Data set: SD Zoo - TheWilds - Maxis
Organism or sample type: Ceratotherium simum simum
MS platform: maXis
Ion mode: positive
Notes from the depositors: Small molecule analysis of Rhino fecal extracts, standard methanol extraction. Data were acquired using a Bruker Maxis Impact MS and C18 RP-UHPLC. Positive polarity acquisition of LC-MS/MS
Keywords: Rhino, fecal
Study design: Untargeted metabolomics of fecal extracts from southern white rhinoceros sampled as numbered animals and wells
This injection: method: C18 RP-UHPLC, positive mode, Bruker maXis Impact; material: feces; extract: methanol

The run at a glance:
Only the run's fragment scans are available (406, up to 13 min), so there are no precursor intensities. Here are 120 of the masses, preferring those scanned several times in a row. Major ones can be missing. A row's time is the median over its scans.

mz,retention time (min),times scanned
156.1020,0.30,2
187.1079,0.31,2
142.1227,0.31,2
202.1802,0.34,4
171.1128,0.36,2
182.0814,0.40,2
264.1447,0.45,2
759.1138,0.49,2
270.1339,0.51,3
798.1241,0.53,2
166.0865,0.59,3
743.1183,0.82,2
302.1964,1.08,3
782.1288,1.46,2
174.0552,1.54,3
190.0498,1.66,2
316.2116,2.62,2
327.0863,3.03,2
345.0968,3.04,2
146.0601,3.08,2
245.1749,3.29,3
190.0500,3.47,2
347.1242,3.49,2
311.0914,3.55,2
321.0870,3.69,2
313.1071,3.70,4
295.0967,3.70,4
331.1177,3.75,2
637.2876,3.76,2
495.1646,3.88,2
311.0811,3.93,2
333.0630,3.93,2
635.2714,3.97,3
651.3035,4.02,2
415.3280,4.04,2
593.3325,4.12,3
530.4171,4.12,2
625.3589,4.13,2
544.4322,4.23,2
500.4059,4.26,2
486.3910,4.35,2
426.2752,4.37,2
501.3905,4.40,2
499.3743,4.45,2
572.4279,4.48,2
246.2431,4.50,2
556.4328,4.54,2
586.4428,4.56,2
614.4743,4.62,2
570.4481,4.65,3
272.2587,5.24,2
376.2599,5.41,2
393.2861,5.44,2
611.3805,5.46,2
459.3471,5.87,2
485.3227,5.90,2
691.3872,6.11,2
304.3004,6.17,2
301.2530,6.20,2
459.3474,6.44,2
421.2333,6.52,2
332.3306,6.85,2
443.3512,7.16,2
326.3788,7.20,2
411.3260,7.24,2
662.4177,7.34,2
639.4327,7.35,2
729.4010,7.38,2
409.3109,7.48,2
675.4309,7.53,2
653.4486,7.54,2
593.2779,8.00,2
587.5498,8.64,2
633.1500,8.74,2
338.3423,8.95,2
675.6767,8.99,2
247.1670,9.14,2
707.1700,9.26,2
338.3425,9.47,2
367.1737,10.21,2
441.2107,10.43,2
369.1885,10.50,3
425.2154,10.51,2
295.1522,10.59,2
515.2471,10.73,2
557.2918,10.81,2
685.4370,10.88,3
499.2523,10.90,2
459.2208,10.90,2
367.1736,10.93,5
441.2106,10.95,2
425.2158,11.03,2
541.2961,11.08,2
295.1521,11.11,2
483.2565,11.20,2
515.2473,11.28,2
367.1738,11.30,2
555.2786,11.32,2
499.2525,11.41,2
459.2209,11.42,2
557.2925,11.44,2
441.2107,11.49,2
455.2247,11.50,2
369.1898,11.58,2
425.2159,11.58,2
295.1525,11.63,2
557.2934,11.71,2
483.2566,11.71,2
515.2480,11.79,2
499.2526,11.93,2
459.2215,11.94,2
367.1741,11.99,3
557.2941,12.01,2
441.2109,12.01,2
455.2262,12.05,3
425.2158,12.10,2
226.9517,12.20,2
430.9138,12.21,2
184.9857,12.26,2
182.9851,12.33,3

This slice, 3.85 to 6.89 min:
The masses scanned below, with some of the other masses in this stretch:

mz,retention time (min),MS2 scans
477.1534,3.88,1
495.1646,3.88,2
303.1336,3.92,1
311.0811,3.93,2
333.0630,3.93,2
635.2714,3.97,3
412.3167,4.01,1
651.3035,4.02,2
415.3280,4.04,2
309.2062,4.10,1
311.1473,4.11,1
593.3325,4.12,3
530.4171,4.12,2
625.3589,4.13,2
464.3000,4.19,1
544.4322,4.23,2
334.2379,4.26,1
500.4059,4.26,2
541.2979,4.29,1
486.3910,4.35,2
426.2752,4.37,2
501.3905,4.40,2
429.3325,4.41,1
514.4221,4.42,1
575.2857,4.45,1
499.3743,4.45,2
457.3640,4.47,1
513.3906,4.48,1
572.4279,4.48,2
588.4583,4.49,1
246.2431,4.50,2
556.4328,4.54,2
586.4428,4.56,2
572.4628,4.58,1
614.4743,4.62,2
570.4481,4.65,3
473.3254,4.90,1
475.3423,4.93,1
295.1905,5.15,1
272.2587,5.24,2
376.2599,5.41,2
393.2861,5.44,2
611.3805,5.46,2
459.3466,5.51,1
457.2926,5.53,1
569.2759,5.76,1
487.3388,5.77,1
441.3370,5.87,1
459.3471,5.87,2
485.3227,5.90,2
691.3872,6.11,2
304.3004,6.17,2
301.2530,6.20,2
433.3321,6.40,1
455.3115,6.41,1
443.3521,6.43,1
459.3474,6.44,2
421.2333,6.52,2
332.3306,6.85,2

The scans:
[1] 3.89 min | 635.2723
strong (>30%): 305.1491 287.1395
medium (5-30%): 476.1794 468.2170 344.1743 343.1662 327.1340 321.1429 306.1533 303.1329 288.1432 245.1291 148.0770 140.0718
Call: Ion C33H39N4O9+, likely [M+H]+ of C33H38N4O9; structure open. Confidence 0.74.
Annotated peaks: 245.1291: C14H17N2O2+ | 287.1395: C16H19N2O3+ | 303.1329: C16H19N2O4+ | 305.1491: C16H21N2O4+ | 327.1340: C18H19N2O4+ | 343.1662: C19H23N2O4+ | 344.1743: C19H24N2O4+• | 468.2170: C30H30NO4+

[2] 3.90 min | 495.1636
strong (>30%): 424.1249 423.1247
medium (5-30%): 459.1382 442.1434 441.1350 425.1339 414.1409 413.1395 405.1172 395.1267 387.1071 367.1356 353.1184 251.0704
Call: Best ion formula, uncertain: C27H27O9+. Confidence 0.52.
Annotated peaks: 251.0704: C16H11O3+ | 353.1184: C24H17O3+ | 387.1071: C20H19O8+ | 395.1267: C26H19O4+ | 405.1172: C20H21O9+ loss of C7H6 | 413.1395: C26H21O5+ | 423.1247: C27H19O5+ | 441.1350: C27H21O6+ loss of 3 H2O

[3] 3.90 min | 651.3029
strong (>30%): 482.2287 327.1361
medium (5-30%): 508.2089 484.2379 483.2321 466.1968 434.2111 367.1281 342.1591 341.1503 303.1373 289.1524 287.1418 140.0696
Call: Ion C34H43N4O9+, likely [M+H]+ of C34H42N4O9; structure open. Confidence 0.75.
Annotated peaks: 140.0696: C5H8N4O+• | 287.1418: C19H17N3+• | 303.1373: C21H19O2+ | 327.1361: C18H19N2O4+ | 341.1503: C19H21N2O4+ | 342.1591: C22H20N3O+ | 367.1281: C20H19N2O5+ | 434.2111: C27H30O5+• | 466.1968: C25H28N3O6+ | 482.2287: C26H32N3O6+ | 508.2089: C27H30N3O7+

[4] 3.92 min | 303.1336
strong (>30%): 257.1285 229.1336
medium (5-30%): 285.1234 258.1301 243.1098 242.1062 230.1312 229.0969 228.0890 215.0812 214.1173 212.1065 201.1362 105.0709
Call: Best ion formula, uncertain: C16H19N2O4+. Confidence 0.83.
Annotated peaks: 105.0709: C8H9+ | 212.1065: C14H14NO+ loss of C2H5NO3 | 215.0812: C12H11N2O2+ loss of C4H8O2 | 228.0890: C13H12N2O2+• | 229.0969: C13H13N2O2+ loss of C3H6O2 | 229.1336: C14H17N2O+ loss of C2H2O3 | 230.1312: C15H18O2+• | 242.1062: C14H14N2O2+• | 257.1285: C15H17N2O2+ loss of CH2O2 | 285.1234: C16H17N2O3+ loss of H2O

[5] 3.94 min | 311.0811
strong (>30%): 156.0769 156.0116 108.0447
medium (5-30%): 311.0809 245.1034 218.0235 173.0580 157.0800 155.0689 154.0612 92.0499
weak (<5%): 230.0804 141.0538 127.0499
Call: Likely Sulfadimethoxine, COc1cc(NS(=O)(=O)c2ccc(N)cc2)nc(OC)n1 (C12H14N4O4S, [M+H]+). Confidence 0.79. Likely class: Benzene and substituted derivatives.
Annotated peaks: 92.0499: C6H6N+ (*c1ccc(N)cc1) | 108.0447: C6H6NO+ | 127.0499: C5H7N2O2+ | 154.0612: C6H8N3O2+ (*Nc1cc(OC)nc(OC)n1) | 156.0116: C6H6NO2S+ (*S(=O)(=O)c1ccc(N)cc1) | 156.0769: C6H10N3O2+ (*Nc1cc(OC)nc(OC)n1) | 218.0235: C6H8N3O4S+ (*S(=O)(=O)Nc1cc(OC)nc(OC)n1) | 245.1034: C12H13N4O2+ loss of H2O2S | 311.0809: C12H15N4O4S+ (precursor)
Ranked candidates for C12H14N4O4S [M+H]+: Sulfadimethoxine, COc1cc(NS(=O)(=O)c2ccc(N)cc2)nc(OC)n1 (0.79) | sulphamoprine, COc1cc(OC)nc(NS(=O)(=O)c2ccc(N)cc2)n1 (0.09) | Sulfadoxine, COc1ncnc(NS(=O)(=O)c2ccc(N)cc2)c1OC (0.05) | none of these (0.07)

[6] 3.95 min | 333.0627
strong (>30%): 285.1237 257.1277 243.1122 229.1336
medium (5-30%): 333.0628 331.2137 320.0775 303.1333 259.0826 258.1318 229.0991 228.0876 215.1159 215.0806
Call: Appears at about the same time as scan 5, and the two masses fit one molecule, C12H14N4O4S, as [M+H]+ there and [M+Na]+ here. That would make the ion C12H14N4NaO4S+.

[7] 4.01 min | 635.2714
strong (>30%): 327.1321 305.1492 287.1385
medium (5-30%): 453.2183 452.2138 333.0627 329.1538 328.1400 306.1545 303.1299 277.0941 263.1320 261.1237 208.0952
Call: Best ion formula, uncertain: C33H39N4O9+. Confidence 0.61.
Annotated peaks: 261.1237: C14H17N2O3+ | 263.1320: C18H17NO+• | 277.0941: C12H13N4O4+ | 287.1385: C16H19N2O3+ | 303.1299: C11H19N4O6+ | 305.1492: C16H21N2O4+ | 328.1400: C15H22NO7+ | 329.1538: C23H21O2+ | 452.2138: C32H26N3+

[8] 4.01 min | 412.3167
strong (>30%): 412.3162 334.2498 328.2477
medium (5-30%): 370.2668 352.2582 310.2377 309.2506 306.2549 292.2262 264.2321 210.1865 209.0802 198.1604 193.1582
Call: Tentative formulas, best first: C22H42N3O4+, score 0.32.

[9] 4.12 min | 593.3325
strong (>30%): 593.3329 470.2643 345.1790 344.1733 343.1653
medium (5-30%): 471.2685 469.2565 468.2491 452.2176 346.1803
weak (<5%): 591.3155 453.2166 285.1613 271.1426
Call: Ion C33H45N4O6+, likely [M+H]+ of C33H44N4O6; structure open. Confidence 0.98.
Annotated peaks: 343.1653: C19H23N2O4+ | 344.1733: C19H24N2O4+• | 452.2176: C25H30N3O5+ | 468.2491: C26H34N3O5+ | 470.2643: C26H36N3O5+ | 593.3329: C33H45N4O6+ (precursor)
Ranked candidates for C33H44N4O6 [M+H]+: Urobilinogen, CCC1=C(C)C(Cc2[nH]c(Cc3[nH]c(CC4NC(=O)C(C)=C4CC)c(C)c3CCC(=O)O)c(CCC(=O)O)c2C)NC1=O (0.49) | CCC1=C(C)C(Cc2[nH]c(Cc3[nH]c(CC4NC(=O)C(CC)=C4C)c(C)c3CCC(=O)O)c(CCC(=O)O)c2C)NC1=O (0.03) | CCC=C(C)C(Cc1[nH]c(C=C2N=C(CC3NC(=O)C(C)=C3CC)C(C)=C2CCC(=O)O)c(CCC(=O)O)c1C)NC=O (0.03) | none of these (0.45)

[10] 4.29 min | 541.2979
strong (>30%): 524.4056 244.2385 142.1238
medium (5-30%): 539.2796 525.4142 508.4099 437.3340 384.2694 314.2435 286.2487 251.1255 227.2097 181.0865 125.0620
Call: No confident match or formula.

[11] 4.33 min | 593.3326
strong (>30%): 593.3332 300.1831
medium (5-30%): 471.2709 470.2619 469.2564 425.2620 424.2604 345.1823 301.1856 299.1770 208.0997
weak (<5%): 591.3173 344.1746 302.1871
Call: Ion C33H45N4O6+, likely [M+H]+ of C33H44N4O6; structure open. Confidence 0.95. Likely class: Tetrapyrroles and derivatives.
Annotated peaks: 299.1770: C18H23N2O2+ | 300.1831: C18H24N2O2+• | 345.1823: C19H25N2O4+ | 424.2604: C25H34N3O3+ | 469.2564: C26H35N3O5+• | 593.3332: C33H45N4O6+ (precursor)
Ranked candidates for C33H44N4O6 [M+H]+: Urobilinogen, CCC1=C(C)C(Cc2[nH]c(Cc3[nH]c(CC4NC(=O)C(C)=C4CC)c(C)c3CCC(=O)O)c(CCC(=O)O)c2C)NC1=O (0.49) | CCC=C(C)C(Cc1[nH]c(C=C2N=C(CC3NC(=O)C(C)=C3CC)C(C)=C2CCC(=O)O)c(CCC(=O)O)c1C)NC=O (0.04) | none of these (0.47)

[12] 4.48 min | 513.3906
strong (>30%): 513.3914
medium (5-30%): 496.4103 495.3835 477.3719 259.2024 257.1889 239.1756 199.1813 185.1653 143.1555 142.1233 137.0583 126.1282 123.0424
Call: Fragments with one fitting formula: 142.1233 C8H16NO+, 126.1282 C8H16N+.

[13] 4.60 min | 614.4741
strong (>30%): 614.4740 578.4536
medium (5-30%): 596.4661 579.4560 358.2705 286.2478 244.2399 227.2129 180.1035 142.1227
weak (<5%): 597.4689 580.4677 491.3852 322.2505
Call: Best ion formula, uncertain: C33H64N3O7+. Confidence 0.55.
Annotated peaks: 142.1227: C8H16NO+ | 227.2129: C13H27N2O+ | 286.2478: C15H32N3O2+ | 358.2705: C18H36N3O4+ | 578.4536: C33H60N3O5+ loss of 2 H2O | 596.4661: C33H62N3O6+ loss of H2O | 614.4740: C33H64N3O7+ (precursor)

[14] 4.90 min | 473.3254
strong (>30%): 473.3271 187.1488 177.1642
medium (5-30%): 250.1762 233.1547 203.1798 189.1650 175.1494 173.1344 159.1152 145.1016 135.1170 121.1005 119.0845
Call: The ion is C29H45O5+. Confidence 0.95.
Annotated peaks: 121.1005: C9H13+ | 135.1170: C10H15+ | 145.1016: C11H13+ | 177.1642: C13H21+ | 187.1488: C14H19+ | 189.1650: C14H21+ | 203.1798: C15H23+ | 233.1547: C15H21O2+ | 473.3271: C29H45O5+ (precursor)

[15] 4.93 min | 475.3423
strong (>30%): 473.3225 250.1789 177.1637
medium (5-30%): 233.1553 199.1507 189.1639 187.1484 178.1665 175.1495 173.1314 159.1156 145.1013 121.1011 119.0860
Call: The ion is C29H47O5+. This ion alone may not settle the call. Confidence 0.96.
Annotated peaks: 119.0860: C9H11+ | 121.1011: C9H13+ | 145.1013: C11H13+ | 177.1637: C13H21+ | 187.1484: C14H19+ | 189.1639: C14H21+

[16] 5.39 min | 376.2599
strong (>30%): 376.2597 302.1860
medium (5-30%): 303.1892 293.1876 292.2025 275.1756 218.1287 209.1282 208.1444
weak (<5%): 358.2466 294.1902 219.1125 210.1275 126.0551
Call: The ion is C21H34N3O3+. Confidence 0.94. Likely class: Benzene and substituted derivatives.
Annotated peaks: 126.0551: C6H8NO2+ | 208.1444: C11H18N3O+ | 209.1282: C11H17N2O2+ | 218.1287: C12H16N3O+ | 219.1125: C12H15N2O2+ | 275.1756: C16H23N2O2+ | 292.2025: C16H26N3O2+ loss of C5H8O | 293.1876: C16H25N2O3+ loss of C5H9N | 302.1860: C17H24N3O2+ loss of C4H10O | 376.2597: C21H34N3O3+ (precursor)

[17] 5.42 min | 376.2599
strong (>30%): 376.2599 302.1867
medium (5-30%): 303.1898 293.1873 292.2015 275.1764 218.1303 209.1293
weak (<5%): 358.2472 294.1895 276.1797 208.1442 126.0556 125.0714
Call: The ion is C21H34N3O3+. Confidence 0.94. Likely class: Benzene and substituted derivatives.
Annotated peaks: 125.0714: C6H9N2O+ | 126.0556: C6H8NO2+ | 208.1442: C11H18N3O+ | 209.1293: C11H17N2O2+ | 218.1303: C14H18O2+• | 275.1764: C16H23N2O2+ | 292.2015: C16H26N3O2+ loss of C5H8O | 293.1873: C16H25N2O3+ loss of C5H9N | 302.1867: C17H24N3O2+ loss of C4H10O | 376.2599: C21H34N3O3+ (precursor)

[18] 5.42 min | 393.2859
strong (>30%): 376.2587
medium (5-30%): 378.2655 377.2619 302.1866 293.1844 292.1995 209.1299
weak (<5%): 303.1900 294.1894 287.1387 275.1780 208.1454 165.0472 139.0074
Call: [M+NH4]+ of C21H33N3O3; best candidate, uncertain: CC(C)(C)C(=O)Nc1cc(NC(=O)C(C)(C)C)cc(NC(=O)C(C)(C)C)c1. Confidence 0.67. Likely class: Benzene and substituted derivatives.
Annotated peaks: 209.1299: C11H17N2O2+ | 376.2587: C21H34N3O3+ loss of NH3
Ranked candidates for C21H33N3O3 [M+NH4]+: CC(C)(C)C(=O)Nc1cc(NC(=O)C(C)(C)C)cc(NC(=O)C(C)(C)C)c1 (0.67) | N-[3,5-bis(2-methylbutanoylamino)phenyl]-2-methylbutanamide, CCC(C)C(=O)Nc1cc(NC(=O)C(C)CC)cc(NC(=O)C(C)CC)c1 (0.05) | none of these (0.28)

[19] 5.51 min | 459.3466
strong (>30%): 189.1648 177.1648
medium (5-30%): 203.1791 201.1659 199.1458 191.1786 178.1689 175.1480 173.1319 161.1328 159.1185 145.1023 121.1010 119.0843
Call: Ion C29H47O4+, likely [M+H]+ of C29H46O4; structure open. Confidence 0.91. Likely class: Prenol lipids.
Annotated peaks: 121.1010: C9H13+ | 145.1023: C11H13+ | 161.1328: C12H17+ | 173.1319: C13H17+ | 175.1480: C13H19+ | 177.1648: C13H21+ | 189.1648: C14H21+ | 191.1786: C14H23+ | 203.1791: C15H23+

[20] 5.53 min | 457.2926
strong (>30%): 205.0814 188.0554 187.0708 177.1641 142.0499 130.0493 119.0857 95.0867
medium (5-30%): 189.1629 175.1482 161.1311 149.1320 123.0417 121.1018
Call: Fragments with one fitting formula: 149.1320 C11H17+, 142.0499 C6H8NO3+, 130.0493 C5H8NO3+, 121.1018 C9H13+, 119.0857 C9H11+.

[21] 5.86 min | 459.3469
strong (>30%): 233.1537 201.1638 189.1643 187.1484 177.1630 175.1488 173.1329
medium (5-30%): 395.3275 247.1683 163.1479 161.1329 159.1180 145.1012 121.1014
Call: Ion C29H47O4+, likely [M+H]+ of C29H46O4; structure open. Confidence 0.98.
Annotated peaks: 121.1014: C9H13+ | 145.1012: C11H13+ | 159.1180: C12H15+ | 161.1329: C12H17+ | 163.1479: C12H19+ | 173.1329: C13H17+ | 175.1488: C13H19+ | 177.1630: C13H21+ | 187.1484: C14H19+ | 189.1643: C14H21+ | 201.1638: C15H21+ | 233.1537: C15H21O2+ | 247.1683: C16H23O2+

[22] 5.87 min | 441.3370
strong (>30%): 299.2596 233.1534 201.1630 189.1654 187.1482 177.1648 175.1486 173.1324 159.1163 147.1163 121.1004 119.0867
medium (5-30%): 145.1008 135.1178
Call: Elutes with scan 21, and together they fit one molecule, C29H46O4, as [M+H]+ there and [M+H-H2O]+ here. So this ion is probably C29H45O3+.
Annotated peaks: 121.1004: C9H13+ | 135.1178: C10H15+ | 145.1008: C11H13+ | 147.1163: C11H15+ | 159.1163: C12H15+ | 173.1324: C13H17+ | 175.1486: C13H19+ | 177.1648: C13H21+ | 187.1482: C14H19+ | 201.1630: C15H21+ | 233.1534: C15H21O2+ | 299.2596: C18H35O3+
Ranked candidates for C29H44O3 [M+H]+: Akebonic Acid, C=C1CCC2(C(=O)O)CCC3(C)C(=CCC4C5(C)CCC(O)C(C)(C)C5CCC43C)C2C1 (0.12) | none of these (0.88)

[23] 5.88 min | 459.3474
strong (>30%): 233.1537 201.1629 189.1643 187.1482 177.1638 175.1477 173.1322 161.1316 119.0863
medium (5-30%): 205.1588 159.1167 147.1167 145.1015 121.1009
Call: Ion C29H47O4+, likely [M+H]+ of C29H46O4; structure open. Confidence 0.98. Likely class: Prenol lipids.
Annotated peaks: 119.0863: C9H11+ | 121.1009: C9H13+ | 145.1015: C11H13+ | 147.1167: C11H15+ | 159.1167: C12H15+ | 173.1322: C13H17+ | 175.1477: C13H19+ | 177.1638: C13H21+ | 187.1482: C14H19+ | 189.1643: C14H21+ | 201.1629: C15H21+ | 205.1588: C14H21O+ | 233.1537: C15H21O2+

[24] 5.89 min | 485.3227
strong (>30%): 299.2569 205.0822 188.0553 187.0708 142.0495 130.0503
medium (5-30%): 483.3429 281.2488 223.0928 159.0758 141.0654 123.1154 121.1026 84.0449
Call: Ion C25H45N2O7+, likely [M+H]+ of C25H44N2O7; structure open. Confidence 0.96. Likely class: Carboxylic acids and derivatives.
Annotated peaks: 84.0449: C4H6NO+ | 130.0503: C5H8NO3+ | 141.0654: C6H9N2O2+ | 142.0495: C6H8NO3+ | 159.0758: C6H11N2O3+ | 187.0708: C7H11N2O4+ | 188.0553: C7H10NO5+ | 205.0822: C7H13N2O5+ | 223.0928: C7H15N2O6+ | 281.2488: C18H33O2+ | 299.2569: C18H35O3+

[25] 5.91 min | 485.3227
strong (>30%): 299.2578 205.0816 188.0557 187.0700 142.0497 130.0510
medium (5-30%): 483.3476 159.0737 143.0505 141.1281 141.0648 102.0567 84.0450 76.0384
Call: Ion C25H45N2O7+, likely [M+H]+ of C25H44N2O7; structure open. Confidence 0.97. Likely class: Carboxylic acids and derivatives.
Annotated peaks: 84.0450: C4H6NO+ | 130.0510: C5H8NO3+ | 141.1281: C9H17O+ | 142.0497: C6H8NO3+ | 188.0557: C7H10NO5+ | 205.0816: C7H13N2O5+ | 299.2578: C18H35O3+

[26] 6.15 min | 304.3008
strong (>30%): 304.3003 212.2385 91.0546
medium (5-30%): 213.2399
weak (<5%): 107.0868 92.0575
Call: [M]+ of C21H38N: Benzododecinium, CCCCCCCCCCCC[N+](C)(C)Cc1ccccc1, or an isomer much like it. Confidence 0.96. Likely class: Benzene and substituted derivatives.
Annotated peaks: 91.0546: C7H7+ | 212.2385: C14H30N+ loss of C7H8 | 304.3003: C21H38N+ (precursor)

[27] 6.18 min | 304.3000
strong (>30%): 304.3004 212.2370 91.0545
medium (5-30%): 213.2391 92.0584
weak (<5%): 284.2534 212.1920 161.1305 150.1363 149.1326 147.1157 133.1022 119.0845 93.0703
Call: [M]+ of C21H38N: Benzododecinium, CCCCCCCCCCCC[N+](C)(C)Cc1ccccc1, or an isomer much like it. Confidence 0.95. Likely class: Benzene and substituted derivatives.
Annotated peaks: 91.0545: C7H7+ | 212.2370: C14H30N+ loss of C7H8 | 304.3004: C21H38N+ (precursor)

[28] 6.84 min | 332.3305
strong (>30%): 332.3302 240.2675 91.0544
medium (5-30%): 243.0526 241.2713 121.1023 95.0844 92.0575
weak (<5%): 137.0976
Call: Best ion formula, uncertain: C23H42N+. A better scan would help confirm this.

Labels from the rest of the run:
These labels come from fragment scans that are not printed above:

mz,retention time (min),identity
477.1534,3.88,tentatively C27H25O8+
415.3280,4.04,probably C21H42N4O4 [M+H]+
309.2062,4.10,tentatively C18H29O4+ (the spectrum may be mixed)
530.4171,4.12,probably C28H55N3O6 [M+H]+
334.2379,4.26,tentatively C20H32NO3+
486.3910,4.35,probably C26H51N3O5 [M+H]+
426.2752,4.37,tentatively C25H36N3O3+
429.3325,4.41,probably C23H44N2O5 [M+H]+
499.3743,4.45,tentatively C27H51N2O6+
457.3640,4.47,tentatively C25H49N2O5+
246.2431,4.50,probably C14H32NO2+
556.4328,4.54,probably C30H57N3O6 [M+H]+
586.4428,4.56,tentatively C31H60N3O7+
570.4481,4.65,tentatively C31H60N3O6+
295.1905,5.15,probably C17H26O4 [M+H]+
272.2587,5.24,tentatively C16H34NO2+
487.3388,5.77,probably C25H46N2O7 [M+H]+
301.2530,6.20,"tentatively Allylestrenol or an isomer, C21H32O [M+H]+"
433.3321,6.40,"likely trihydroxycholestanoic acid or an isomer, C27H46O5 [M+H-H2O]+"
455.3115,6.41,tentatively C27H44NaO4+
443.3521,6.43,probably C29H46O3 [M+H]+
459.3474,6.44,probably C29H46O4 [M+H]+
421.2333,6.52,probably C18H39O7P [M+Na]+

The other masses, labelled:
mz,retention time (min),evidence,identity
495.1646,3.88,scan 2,tentatively C27H27O9+
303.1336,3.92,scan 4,tentatively C16H19N2O4+
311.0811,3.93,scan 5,"likely Sulfadimethoxine, C12H14N4O4S [M+H]+, often an added standard"
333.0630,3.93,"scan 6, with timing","probably [M+Na]+ of the molecule that gives 311.0811 (likely Sulfadimethoxine), often an added standard"
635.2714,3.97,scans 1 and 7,probably C33H38N4O9 [M+H]+
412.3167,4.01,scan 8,unknown
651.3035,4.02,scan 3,probably C34H42N4O9 [M+H]+
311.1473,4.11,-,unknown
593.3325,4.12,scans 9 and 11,probably C33H44N4O6 [M+H]+
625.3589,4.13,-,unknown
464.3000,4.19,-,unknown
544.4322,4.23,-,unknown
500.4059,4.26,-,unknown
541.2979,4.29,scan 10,unknown
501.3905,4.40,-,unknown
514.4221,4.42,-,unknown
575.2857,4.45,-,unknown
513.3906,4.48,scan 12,unknown
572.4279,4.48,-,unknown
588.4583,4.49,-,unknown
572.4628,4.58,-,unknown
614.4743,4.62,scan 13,tentatively C33H64N3O7+
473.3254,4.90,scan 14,C29H45O5+
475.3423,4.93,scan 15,probably C29H47O5+
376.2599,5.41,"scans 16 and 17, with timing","probably [M+H]+ of the molecule that gives 393.2861 (C21H33N3O3), usually a lab contaminant"
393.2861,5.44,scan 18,"tentatively CC(C)(C)C(=O)Nc1cc(NC(=O)C(C)(C)C)cc(NC(=O)C(C)(C)C)c1, C21H33N3O3 [M+NH4]+, usually a lab contaminant"
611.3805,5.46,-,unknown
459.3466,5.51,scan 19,probably C29H46O4 [M+H]+
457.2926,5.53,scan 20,unknown
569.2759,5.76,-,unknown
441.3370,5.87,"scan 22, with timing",probably [M+H-H2O]+ of the molecule that gives 459.3471 (C29H46O4)
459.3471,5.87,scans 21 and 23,probably C29H46O4 [M+H]+
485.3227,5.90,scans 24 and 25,probably C25H44N2O7 [M+H]+
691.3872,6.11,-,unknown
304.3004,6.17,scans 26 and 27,"Benzododecinium or an isomer, C21H38N [M]+, usually a lab contaminant"
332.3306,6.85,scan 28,tentatively C23H42N+

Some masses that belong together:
- At 3.93 min, 2 masses probably come from one molecule, likely Sulfadimethoxine (C12H14N4O4S), often an added standard: 311.0811 [M+H]+ and 333.0630 [M+Na]+.
- At 5.44 min, 2 masses probably come from one molecule, tentatively CC(C)(C)C(=O)Nc1cc(NC(=O)C(C)(C)C)cc(NC(=O)C(C)(C)C)c1 (C21H33N3O3), usually a lab contaminant: 393.2861 [M+NH4]+ and 376.2599 [M+H]+.
- At 5.87 min, 2 masses probably come from one molecule, C29H46O4: 459.3471 [M+H]+ and 441.3370 [M+H-H2O]+.